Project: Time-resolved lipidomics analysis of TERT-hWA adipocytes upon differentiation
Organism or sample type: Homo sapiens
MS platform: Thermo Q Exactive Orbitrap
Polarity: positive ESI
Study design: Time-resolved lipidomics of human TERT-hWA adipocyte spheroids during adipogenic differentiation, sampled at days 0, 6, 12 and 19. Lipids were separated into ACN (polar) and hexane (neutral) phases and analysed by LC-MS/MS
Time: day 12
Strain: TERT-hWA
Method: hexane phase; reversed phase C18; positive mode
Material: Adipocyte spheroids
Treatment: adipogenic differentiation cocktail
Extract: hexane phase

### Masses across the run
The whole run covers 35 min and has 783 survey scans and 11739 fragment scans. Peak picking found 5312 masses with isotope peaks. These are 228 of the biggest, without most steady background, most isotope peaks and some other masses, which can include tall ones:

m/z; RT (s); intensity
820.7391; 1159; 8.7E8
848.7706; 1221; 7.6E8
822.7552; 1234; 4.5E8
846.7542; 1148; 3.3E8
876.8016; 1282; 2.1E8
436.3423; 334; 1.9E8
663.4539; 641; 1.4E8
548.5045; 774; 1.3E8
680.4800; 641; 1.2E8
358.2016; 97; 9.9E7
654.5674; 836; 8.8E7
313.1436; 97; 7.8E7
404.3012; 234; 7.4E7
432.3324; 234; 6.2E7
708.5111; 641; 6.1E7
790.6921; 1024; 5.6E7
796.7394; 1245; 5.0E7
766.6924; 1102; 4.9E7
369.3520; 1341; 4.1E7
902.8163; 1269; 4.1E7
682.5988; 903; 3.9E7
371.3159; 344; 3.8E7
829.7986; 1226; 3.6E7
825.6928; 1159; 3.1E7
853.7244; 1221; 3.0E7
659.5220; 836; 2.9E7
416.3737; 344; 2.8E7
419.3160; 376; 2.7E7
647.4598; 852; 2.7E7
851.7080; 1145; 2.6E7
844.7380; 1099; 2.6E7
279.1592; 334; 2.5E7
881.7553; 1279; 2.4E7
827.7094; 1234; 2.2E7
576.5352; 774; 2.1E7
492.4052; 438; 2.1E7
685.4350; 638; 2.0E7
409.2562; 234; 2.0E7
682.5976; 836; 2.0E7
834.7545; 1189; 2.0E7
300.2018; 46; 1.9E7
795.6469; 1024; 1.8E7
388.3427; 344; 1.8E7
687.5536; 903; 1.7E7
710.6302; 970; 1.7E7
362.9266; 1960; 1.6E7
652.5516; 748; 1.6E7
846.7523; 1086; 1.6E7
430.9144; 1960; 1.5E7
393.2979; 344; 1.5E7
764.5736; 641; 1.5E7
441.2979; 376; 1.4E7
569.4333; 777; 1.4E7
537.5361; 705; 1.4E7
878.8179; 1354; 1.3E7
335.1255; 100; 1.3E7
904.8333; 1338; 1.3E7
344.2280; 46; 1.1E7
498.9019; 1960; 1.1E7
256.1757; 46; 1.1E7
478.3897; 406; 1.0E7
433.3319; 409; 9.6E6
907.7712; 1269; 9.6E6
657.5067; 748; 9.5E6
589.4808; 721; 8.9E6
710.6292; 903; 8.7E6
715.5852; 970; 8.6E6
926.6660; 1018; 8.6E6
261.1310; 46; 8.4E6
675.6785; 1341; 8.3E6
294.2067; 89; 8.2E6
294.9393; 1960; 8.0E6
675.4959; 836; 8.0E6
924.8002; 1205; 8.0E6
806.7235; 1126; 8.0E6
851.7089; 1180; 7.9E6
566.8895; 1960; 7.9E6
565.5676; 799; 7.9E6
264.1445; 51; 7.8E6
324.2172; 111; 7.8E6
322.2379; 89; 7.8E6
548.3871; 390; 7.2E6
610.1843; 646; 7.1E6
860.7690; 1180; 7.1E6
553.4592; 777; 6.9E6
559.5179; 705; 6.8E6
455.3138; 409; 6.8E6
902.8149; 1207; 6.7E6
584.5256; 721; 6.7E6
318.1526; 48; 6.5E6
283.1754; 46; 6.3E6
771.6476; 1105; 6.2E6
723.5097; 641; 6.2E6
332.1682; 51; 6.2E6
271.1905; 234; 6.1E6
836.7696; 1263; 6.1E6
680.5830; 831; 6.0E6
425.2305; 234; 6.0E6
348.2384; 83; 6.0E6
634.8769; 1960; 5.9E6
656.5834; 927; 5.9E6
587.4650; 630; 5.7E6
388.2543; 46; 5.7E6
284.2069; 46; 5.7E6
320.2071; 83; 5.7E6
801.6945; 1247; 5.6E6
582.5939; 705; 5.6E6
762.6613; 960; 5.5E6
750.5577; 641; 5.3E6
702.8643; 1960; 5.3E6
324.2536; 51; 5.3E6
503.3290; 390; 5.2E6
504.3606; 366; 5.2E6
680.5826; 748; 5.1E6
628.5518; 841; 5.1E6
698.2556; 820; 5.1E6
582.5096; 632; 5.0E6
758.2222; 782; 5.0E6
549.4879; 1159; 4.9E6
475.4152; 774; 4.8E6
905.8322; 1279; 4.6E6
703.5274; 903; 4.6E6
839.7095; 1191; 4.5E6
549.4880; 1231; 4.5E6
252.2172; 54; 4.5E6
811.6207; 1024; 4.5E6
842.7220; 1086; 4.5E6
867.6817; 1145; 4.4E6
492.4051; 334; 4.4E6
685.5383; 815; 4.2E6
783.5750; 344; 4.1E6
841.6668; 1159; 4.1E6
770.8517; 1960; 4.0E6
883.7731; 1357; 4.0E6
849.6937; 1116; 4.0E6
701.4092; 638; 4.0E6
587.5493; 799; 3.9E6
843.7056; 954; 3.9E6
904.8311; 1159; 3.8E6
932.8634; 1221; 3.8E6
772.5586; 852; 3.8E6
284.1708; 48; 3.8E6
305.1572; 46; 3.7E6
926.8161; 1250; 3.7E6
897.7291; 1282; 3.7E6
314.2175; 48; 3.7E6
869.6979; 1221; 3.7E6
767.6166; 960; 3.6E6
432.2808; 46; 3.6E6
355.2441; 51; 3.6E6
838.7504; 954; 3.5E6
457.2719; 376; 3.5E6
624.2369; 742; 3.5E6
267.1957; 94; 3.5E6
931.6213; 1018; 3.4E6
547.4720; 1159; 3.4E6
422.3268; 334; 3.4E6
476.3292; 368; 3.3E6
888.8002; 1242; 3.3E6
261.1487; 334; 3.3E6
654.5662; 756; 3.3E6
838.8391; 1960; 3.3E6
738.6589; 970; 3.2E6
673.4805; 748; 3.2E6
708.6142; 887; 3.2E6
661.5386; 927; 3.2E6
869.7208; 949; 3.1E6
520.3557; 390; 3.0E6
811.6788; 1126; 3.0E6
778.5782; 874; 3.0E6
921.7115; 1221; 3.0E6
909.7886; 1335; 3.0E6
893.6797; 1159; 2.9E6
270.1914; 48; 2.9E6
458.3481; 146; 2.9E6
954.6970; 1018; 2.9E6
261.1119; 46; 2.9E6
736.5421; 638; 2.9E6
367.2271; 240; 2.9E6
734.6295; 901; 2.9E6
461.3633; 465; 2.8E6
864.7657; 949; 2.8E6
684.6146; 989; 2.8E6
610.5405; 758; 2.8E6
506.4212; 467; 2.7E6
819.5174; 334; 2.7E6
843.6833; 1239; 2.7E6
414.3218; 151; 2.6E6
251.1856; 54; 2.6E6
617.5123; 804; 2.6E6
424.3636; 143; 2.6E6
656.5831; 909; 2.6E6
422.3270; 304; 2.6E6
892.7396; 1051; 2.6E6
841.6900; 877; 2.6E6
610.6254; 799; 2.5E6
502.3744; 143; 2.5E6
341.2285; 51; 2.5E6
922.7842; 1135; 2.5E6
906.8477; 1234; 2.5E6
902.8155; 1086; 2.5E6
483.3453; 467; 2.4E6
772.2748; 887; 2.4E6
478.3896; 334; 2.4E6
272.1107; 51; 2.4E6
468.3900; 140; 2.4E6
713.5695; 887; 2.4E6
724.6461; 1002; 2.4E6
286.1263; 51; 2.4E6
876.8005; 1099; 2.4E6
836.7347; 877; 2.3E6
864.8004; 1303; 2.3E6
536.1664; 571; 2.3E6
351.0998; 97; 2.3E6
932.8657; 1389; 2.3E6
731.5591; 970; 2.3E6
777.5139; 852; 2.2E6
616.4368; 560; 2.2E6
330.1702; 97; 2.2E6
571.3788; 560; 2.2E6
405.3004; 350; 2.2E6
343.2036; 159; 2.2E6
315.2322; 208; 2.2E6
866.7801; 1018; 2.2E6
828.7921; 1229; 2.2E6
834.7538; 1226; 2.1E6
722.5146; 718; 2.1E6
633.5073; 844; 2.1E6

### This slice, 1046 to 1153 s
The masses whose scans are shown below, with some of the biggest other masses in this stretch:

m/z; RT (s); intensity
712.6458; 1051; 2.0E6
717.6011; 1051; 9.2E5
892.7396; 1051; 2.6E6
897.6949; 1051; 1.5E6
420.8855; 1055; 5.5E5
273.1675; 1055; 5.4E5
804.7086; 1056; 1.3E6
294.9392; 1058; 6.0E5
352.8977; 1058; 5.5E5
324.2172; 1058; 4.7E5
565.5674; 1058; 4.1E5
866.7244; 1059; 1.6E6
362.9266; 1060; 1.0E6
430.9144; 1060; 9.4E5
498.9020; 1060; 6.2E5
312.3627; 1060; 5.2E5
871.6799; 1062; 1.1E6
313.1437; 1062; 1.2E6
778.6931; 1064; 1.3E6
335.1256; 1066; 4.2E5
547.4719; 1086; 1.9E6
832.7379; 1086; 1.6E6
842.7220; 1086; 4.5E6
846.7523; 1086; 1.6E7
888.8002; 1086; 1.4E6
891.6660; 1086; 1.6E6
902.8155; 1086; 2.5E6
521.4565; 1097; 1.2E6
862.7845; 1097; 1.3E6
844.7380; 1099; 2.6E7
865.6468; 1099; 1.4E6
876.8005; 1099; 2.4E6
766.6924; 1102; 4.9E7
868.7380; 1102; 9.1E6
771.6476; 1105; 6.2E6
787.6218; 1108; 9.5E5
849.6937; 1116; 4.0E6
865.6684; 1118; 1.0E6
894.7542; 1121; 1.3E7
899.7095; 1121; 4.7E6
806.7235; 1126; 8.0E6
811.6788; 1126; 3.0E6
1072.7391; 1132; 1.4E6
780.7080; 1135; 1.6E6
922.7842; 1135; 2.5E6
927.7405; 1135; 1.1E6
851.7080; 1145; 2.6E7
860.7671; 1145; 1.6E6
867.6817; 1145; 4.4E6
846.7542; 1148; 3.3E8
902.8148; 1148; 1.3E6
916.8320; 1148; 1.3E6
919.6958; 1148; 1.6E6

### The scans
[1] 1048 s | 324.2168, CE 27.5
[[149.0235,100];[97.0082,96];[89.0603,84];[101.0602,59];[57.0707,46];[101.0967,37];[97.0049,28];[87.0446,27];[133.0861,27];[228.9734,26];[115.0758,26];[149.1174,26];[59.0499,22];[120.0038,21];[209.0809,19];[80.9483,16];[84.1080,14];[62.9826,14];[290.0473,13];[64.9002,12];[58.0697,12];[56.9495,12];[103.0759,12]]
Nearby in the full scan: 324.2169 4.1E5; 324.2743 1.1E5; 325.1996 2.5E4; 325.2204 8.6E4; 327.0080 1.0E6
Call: [M+NH4]+ of C18H26O4; a weak lead is Dipentyl phthalate, CCCCCOC(=O)c1ccccc1C(=O)OCCCCC or something close to it.
Fragment ions: 209.0809 C11H13O4+ (C7H17N lost); 149.1174 C7H17O3+ (C11H13NO lost); 149.0235 C8H5O3+; 115.0758 C6H11O2+; 103.0759 C5H11O2+; 101.0967 C6H13O+; 101.0602 C5H9O2+; 87.0446 C4H7O2+; 59.0499 C3H7O+; 57.0707 C4H9+

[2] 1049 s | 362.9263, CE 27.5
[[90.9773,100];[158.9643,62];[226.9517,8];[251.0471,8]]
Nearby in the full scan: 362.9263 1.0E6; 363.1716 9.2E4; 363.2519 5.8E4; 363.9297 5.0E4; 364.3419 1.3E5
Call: Likely salt cluster ion.

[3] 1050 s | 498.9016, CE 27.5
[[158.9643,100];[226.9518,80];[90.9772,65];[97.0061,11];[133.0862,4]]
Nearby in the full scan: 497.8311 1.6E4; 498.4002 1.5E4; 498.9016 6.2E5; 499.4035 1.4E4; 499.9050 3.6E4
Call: Likely salt cluster ion.

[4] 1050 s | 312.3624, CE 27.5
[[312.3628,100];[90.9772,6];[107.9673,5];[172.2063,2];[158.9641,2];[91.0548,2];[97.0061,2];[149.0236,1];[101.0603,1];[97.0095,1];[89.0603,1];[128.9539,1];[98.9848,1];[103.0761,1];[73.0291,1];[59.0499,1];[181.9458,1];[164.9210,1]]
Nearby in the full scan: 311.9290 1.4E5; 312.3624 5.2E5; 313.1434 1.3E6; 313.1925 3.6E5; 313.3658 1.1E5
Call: Fragments with one fitting formula: 172.2063 C11H26N+, 103.0761 C5H11O2+, 101.0603 C5H9O2+, 91.0548 C7H7+, 89.0603 C4H9O2+, 73.0291 C3H5O2+, 59.0499 C3H7O+. Possible markers: 91.0548 (benzyl or tropylium).

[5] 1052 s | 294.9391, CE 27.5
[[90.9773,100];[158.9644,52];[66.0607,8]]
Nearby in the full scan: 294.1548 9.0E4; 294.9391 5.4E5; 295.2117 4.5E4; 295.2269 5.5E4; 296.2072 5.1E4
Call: Likely salt cluster ion.

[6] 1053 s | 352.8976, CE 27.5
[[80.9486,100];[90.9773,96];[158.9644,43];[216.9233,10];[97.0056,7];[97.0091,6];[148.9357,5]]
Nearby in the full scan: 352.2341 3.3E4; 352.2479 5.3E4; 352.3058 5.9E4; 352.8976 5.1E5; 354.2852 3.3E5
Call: Likely inorganic or metal-containing ion.

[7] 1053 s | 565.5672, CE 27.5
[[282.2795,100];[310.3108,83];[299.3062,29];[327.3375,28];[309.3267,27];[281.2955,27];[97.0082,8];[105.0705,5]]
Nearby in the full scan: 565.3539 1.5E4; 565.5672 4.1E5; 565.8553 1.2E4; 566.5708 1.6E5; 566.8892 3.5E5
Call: [M+H]+ of C36H72N2O2; probably N-[2-(hexadecanoylamino)ethyl]octadecanamide, CCCCCCCCCCCCCCCCCC(=O)NCCNC(=O)CCCCCCCCCCCCCCC or a near isomer. Class: Fatty Acyls.
Fragment ions: 327.3375 C20H43N2O+; 310.3108 C20H40NO+; 309.3267 C20H41N2+; 299.3062 C18H39N2O+; 282.2795 C18H36NO+; 281.2955 C18H37N2+; 105.0705 C8H9+

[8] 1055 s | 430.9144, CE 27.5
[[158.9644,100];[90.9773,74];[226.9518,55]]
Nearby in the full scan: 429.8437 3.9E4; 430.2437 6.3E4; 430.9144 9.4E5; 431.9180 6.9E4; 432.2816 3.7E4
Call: Likely salt cluster ion.

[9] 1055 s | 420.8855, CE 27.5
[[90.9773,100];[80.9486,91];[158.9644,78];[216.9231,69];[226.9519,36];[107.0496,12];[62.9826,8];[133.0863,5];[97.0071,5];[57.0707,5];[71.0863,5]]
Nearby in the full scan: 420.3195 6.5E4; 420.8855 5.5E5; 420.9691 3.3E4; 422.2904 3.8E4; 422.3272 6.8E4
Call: Likely inorganic or metal-containing ion.

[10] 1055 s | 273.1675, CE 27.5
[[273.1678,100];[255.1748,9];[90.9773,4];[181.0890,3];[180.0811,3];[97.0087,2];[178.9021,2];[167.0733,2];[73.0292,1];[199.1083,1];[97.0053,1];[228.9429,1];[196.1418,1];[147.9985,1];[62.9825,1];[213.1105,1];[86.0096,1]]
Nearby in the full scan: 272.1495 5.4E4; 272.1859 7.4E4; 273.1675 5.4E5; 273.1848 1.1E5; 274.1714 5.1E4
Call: The ion is C12H26NaO5+. This ion alone may not settle the call.

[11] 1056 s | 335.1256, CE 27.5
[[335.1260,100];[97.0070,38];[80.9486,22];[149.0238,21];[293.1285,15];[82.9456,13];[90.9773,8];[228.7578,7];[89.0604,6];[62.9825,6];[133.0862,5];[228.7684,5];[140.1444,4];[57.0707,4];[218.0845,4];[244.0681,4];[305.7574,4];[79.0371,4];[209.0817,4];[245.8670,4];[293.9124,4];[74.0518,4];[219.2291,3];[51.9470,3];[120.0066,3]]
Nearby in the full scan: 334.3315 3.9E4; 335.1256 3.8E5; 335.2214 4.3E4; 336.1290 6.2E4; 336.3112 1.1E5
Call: The ion is C19H20NaO4+. This ion alone may not settle the call.

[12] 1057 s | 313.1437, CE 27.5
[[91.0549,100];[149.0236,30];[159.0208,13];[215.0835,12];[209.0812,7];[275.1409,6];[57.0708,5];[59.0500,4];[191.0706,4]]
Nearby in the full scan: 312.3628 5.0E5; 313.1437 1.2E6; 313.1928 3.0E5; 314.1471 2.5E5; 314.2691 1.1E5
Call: [M+H]+ of C19H20O4; probably Benzyl butyl phthalate, CCCCOC(=O)c1ccccc1C(=O)OCc1ccccc1 or a near isomer. Class: Benzene and substituted derivatives.
Fragment ions: 209.0812 C11H13O4+ (C8H8 lost); 191.0706 C11H11O3+ (C8H10O lost); 149.0236 C8H5O3+ (C11H16O lost); 91.0549 C7H7+; 59.0500 C3H7O+; 57.0708 C4H9+

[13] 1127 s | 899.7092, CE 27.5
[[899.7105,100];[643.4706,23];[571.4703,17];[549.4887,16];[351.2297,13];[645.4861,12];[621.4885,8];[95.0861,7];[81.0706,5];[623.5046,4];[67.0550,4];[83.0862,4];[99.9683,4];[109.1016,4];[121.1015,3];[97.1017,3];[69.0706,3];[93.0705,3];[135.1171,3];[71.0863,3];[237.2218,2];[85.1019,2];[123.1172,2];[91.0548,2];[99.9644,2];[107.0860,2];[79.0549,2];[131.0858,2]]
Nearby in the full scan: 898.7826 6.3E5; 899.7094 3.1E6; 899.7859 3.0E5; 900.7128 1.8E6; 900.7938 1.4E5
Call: C57H96NaO6+; most likely C57H96O6 as [M+Na]+. No structure assigned. Class: Glycerolipids.
Fragment ions: 899.7105 C57H96NaO6+ precursor; 645.4861 C41H66NaO4+; 643.4706 C41H64NaO4+; 571.4703 C35H64NaO4+; 351.2297 C22H32NaO2+; 237.2218 C16H29O+; 135.1171 C10H15+; 131.0858 C10H11+; 123.1172 C9H15+; 121.1015 C9H13+; 109.1016 C8H13+; 107.0860 C8H11+; 97.1017 C7H13+; 95.0861 C7H11+; 93.0705 C7H9+; 91.0548 C7H7+; 85.1019 C6H13+; 83.0862 C6H11+; 81.0706 C6H9+; 79.0549 C6H7+; 71.0863 C5H11+; 69.0706 C5H9+; 67.0550 C5H7+

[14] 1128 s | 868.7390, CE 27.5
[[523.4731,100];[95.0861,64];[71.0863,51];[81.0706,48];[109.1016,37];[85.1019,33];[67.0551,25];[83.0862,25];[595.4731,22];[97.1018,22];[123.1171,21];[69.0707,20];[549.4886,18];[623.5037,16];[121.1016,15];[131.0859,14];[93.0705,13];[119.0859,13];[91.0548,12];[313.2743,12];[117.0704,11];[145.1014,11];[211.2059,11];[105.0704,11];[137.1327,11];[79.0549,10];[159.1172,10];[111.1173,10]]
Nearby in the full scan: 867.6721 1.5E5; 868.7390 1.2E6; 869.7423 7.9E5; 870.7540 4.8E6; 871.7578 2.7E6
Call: C55H98NO6+; most likely C55H94O6 as [M+NH4]+. No structure assigned. Class: Glycerolipids.
Fragment ions: 623.5037 C41H67O4+; 595.4731 C39H63O4+; 549.4886 C35H65O4+; 523.4731 C33H63O4+; 313.2743 C19H37O3+; 211.2059 C14H27O+; 159.1172 C12H15+; 145.1014 C11H13+; 137.1327 C10H17+; 131.0859 C10H11+; 123.1171 C9H15+; 121.1016 C9H13+; 119.0859 C9H11+; 117.0704 C9H9+; 111.1173 C8H15+; 109.1016 C8H13+; 105.0704 C8H9+; 97.1018 C7H13+; 95.0861 C7H11+; 93.0705 C7H9+; 91.0548 C7H7+; 85.1019 C6H13+; 83.0862 C6H11+; 81.0706 C6H9+; 79.0549 C6H7+; 71.0863 C5H11+; 69.0707 C5H9+; 67.0551 C5H7+

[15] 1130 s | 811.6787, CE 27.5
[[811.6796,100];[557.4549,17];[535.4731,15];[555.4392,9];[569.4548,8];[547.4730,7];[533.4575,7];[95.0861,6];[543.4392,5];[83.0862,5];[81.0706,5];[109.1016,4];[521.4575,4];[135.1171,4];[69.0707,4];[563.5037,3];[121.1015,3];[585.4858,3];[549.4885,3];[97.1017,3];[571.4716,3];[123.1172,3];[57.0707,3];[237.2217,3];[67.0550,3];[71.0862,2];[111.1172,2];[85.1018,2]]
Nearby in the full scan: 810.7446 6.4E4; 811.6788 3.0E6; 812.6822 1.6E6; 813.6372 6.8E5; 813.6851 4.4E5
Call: C50H92NaO6+; most likely C50H92O6 as [M+Na]+. No structure assigned. Class: Glycerolipids.
Fragment ions: 811.6796 C50H92NaO6+ precursor; 585.4858 C36H66NaO4+; 571.4716 C35H64NaO4+; 569.4548 C35H62NaO4+; 557.4549 C34H62NaO4+; 555.4392 C34H60NaO4+; 543.4392 C33H60NaO4+; 237.2217 C16H29O+; 135.1171 C10H15+; 123.1172 C9H15+; 121.1015 C9H13+; 111.1172 C8H15+; 109.1016 C8H13+; 97.1017 C7H13+; 95.0861 C7H11+; 85.1018 C6H13+; 83.0862 C6H11+; 81.0706 C6H9+; 71.0862 C5H11+; 69.0707 C5H9+; 67.0550 C5H7+; 57.0707 C4H9+

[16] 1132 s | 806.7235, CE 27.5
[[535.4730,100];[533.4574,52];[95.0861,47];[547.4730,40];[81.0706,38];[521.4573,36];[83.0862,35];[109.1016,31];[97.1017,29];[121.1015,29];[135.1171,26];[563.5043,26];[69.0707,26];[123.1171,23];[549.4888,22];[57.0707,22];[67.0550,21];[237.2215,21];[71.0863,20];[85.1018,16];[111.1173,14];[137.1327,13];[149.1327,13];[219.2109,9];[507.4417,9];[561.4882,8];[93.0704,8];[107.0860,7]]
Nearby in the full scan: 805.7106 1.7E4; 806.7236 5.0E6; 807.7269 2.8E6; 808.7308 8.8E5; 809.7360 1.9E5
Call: Comes out with scan 15, and together they fit one molecule, C50H92O6, as [M+Na]+ there and [M+NH4]+ here. triacylglycerol; TG 47:2; C50H92O6; [M+NH4]+.
Fragment ions: 563.5043 C36H67O4+; 561.4882 C36H65O4+; 549.4888 C35H65O4+; 547.4730 C35H63O4+; 535.4730 C34H63O4+; 533.4574 C34H61O4+; 521.4573 C33H61O4+; 507.4417 C32H59O4+; 237.2215 C16H29O+; 219.2109 C16H27+; 149.1327 C11H17+; 137.1327 C10H17+; 135.1171 C10H15+; 123.1171 C9H15+; 121.1015 C9H13+; 111.1173 C8H15+; 109.1016 C8H13+; 107.0860 C8H11+; 97.1017 C7H13+; 95.0861 C7H11+; 93.0704 C7H9+; 85.1018 C6H13+; 83.0862 C6H11+; 81.0706 C6H9+; 71.0863 C5H11+; 69.0707 C5H9+; 67.0550 C5H7+; 57.0707 C4H9+

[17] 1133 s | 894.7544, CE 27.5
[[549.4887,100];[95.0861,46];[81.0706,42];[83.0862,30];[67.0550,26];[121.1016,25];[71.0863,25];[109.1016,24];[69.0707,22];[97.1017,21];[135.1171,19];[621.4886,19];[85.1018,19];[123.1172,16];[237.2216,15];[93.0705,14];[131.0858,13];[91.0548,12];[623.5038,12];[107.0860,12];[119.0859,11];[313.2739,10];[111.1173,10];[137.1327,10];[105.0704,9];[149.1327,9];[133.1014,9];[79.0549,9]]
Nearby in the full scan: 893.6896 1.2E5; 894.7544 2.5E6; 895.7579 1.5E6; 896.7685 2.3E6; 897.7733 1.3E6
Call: Comes out with scan 13, and the two masses fit one molecule, C57H96O6, as [M+Na]+ there and [M+NH4]+ here. triacylglycerol; TG 54:7; C57H96O6; [M+NH4]+.
Fragment ions: 623.5038 C41H67O4+; 621.4886 C41H65O4+; 549.4887 C35H65O4+; 313.2739 C19H37O3+; 237.2216 C16H29O+; 149.1327 C11H17+; 137.1327 C10H17+; 135.1171 C10H15+; 133.1014 C10H13+; 131.0858 C10H11+; 123.1172 C9H15+; 121.1016 C9H13+; 119.0859 C9H11+; 111.1173 C8H15+; 109.1016 C8H13+; 107.0860 C8H11+; 105.0704 C8H9+; 97.1017 C7H13+; 95.0861 C7H11+; 93.0705 C7H9+; 91.0548 C7H7+; 85.1018 C6H13+; 83.0862 C6H11+; 81.0706 C6H9+; 79.0549 C6H7+; 71.0863 C5H11+; 69.0707 C5H9+; 67.0550 C5H7+

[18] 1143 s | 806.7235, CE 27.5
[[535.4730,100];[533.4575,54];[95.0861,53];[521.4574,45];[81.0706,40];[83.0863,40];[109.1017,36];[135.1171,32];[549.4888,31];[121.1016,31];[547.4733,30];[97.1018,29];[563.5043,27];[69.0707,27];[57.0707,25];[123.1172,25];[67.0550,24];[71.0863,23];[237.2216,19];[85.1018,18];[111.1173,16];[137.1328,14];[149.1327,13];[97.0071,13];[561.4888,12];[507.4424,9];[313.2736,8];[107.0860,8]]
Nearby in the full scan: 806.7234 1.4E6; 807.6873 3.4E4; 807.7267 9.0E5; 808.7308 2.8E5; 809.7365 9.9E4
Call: This mass peaks at the same time as that of scan 15, and the two masses fit one molecule, C50H92O6, as [M+Na]+ there and [M+NH4]+ here. Level 3: TG 47:2 | C50H92O6 | [M+NH4]+.
Fragment ions: 563.5043 C36H67O4+; 561.4888 C36H65O4+; 549.4888 C35H65O4+; 547.4733 C35H63O4+; 535.4730 C34H63O4+; 533.4575 C34H61O4+; 521.4574 C33H61O4+; 507.4424 C32H59O4+; 237.2216 C16H29O+; 149.1327 C11H17+; 137.1328 C10H17+; 135.1171 C10H15+; 123.1172 C9H15+; 121.1016 C9H13+; 111.1173 C8H15+; 109.1017 C8H13+; 107.0860 C8H11+; 97.1018 C7H13+; 95.0861 C7H11+; 85.1018 C6H13+; 83.0863 C6H11+; 81.0706 C6H9+; 71.0863 C5H11+; 69.0707 C5H9+; 67.0550 C5H7+; 57.0707 C4H9+

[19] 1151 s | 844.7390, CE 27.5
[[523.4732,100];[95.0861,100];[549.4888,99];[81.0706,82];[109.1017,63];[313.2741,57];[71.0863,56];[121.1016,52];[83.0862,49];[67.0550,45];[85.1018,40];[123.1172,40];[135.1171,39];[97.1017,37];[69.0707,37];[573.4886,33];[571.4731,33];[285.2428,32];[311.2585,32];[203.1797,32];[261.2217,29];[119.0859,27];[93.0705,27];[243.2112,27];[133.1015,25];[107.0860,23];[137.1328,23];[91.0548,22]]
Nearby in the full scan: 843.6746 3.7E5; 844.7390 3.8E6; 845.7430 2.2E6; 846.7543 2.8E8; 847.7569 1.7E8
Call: [M+NH4]+ of TG 50:4, C53H94O6 (rule-based lipid annotation).
Fragment ions: 573.4886 C37H65O4+; 571.4731 C37H63O4+; 549.4888 C35H65O4+; 523.4732 C33H63O4+; 313.2741 C19H37O3+; 311.2585 C19H35O3+; 285.2428 C17H33O3+; 261.2217 C18H29O+; 243.2112 C18H27+; 203.1797 C15H23+; 137.1328 C10H17+; 135.1171 C10H15+; 133.1015 C10H13+; 123.1172 C9H15+; 121.1016 C9H13+; 119.0859 C9H11+; 109.1017 C8H13+; 107.0860 C8H11+; 97.1017 C7H13+; 95.0861 C7H11+; 93.0705 C7H9+; 91.0548 C7H7+; 85.1018 C6H13+; 83.0862 C6H11+; 81.0706 C6H9+; 71.0863 C5H11+; 69.0707 C5H9+; 67.0550 C5H7+

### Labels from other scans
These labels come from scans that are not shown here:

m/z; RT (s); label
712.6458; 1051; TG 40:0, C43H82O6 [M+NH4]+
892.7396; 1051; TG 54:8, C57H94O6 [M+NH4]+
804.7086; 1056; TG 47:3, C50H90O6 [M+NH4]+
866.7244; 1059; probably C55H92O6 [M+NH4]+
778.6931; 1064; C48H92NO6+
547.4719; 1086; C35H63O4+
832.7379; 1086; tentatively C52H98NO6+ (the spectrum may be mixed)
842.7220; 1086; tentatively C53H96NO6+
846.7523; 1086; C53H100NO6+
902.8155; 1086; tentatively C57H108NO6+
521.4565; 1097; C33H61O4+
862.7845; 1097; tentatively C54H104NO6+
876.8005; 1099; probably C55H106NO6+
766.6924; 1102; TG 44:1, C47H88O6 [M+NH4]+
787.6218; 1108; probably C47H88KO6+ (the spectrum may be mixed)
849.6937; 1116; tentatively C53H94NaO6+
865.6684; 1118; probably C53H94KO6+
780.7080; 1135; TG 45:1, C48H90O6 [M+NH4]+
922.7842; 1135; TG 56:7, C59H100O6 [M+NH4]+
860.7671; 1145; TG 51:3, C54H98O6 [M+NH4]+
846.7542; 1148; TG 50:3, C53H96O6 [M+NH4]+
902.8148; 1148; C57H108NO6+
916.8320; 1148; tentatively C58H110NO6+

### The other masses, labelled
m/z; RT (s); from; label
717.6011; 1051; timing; probably [M+Na]+ of the molecule that gives 712.6458 (TG 40:0)
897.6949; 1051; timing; probably [M+Na]+ of the molecule that gives 892.7396 (TG 54:8)
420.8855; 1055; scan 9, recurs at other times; probably an inorganic or metal-containing ion (perhaps background, or a peak's tail)
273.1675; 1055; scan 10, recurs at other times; probably C12H26NaO5+ (perhaps background, or a peak's tail)
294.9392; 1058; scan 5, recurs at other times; probably a salt cluster ion (perhaps background, or a peak's tail)
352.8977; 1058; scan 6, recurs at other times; probably an inorganic or metal-containing ion (perhaps background, or a peak's tail)
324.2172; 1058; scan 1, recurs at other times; tentatively Dipentyl phthalate or an isomer, C18H26O4 [M+NH4]+, usually a lab contaminant (perhaps background, or a peak's tail)
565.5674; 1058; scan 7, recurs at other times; likely N-[2-(hexadecanoylamino)ethyl]octadecanamide or an isomer, C36H72N2O2 [M+H]+, usually a lab contaminant (perhaps background, or a peak's tail)
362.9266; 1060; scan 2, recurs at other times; probably a salt cluster ion (perhaps background, or a peak's tail)
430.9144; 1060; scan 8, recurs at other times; probably a salt cluster ion (perhaps background, or a peak's tail)
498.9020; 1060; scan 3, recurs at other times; probably a salt cluster ion (perhaps background, or a peak's tail)
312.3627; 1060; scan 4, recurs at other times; unknown (perhaps background, or a peak's tail)
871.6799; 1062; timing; probably [M+Na]+ of the molecule that gives 866.7244 (C55H92O6)
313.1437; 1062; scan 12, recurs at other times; likely Benzyl butyl phthalate or an isomer, C19H20O4 [M+H]+, usually a lab contaminant (perhaps background, or a peak's tail)
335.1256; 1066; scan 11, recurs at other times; probably C19H20NaO4+ (perhaps background, or a peak's tail)
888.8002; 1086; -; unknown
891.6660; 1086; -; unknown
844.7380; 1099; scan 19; TG 50:4, C53H94O6 [M+NH4]+
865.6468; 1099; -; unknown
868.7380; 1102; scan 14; probably C55H94O6 [M+NH4]+
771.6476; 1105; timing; probably [M+Na]+ of the molecule that gives 766.6924 (TG 44:1)
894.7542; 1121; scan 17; TG 54:7, C57H96O6 [M+NH4]+
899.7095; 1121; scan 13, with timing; probably [M+Na]+ of the molecule that gives 894.7542 (TG 54:7)
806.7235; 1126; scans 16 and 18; TG 47:2, C50H92O6 [M+NH4]+
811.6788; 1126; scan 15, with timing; probably [M+Na]+ of the molecule that gives 806.7235 (TG 47:2)
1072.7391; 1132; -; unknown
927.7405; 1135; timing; probably [M+Na]+ of the molecule that gives 922.7842 (TG 56:7)
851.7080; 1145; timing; probably [M+Na]+ of the molecule that gives 846.7542 (TG 50:3)
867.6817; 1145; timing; probably [M+K]+ of the molecule that gives 846.7542 (TG 50:3)
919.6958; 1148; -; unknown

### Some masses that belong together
- At 1051 s, 2 masses probably come from one molecule, TG 54:8 (C57H94O6): 892.7396 [M+NH4]+ and 897.6949 [M+Na]+.
- At 1051 s, 2 masses probably come from one molecule, TG 40:0 (C43H82O6): 712.6458 [M+NH4]+ and 717.6011 [M+Na]+.
- At 1059 s, 2 masses probably come from one molecule, C55H92O6: 866.7244 [M+NH4]+ and 871.6799 [M+Na]+.
- At 1102 s, 2 masses probably come from one molecule, TG 44:1 (C47H88O6): 766.6924 [M+NH4]+ and 771.6476 [M+Na]+.
- At 1121 s, 2 masses probably come from one molecule, TG 54:7 (C57H96O6): 894.7542 [M+NH4]+ and 899.7095 [M+Na]+.
- At 1126 s, 2 masses probably come from one molecule, TG 47:2 (C50H92O6): 806.7235 [M+NH4]+ and 811.6788 [M+Na]+.
- At 1135 s, 2 masses probably come from one molecule, TG 56:7 (C59H100O6): 922.7842 [M+NH4]+ and 927.7405 [M+Na]+.
- At 1148 s, 3 masses probably come from one molecule, TG 50:3 (C53H96O6): 846.7542 [M+NH4]+, 851.7080 [M+Na]+ and 867.6817 [M+K]+.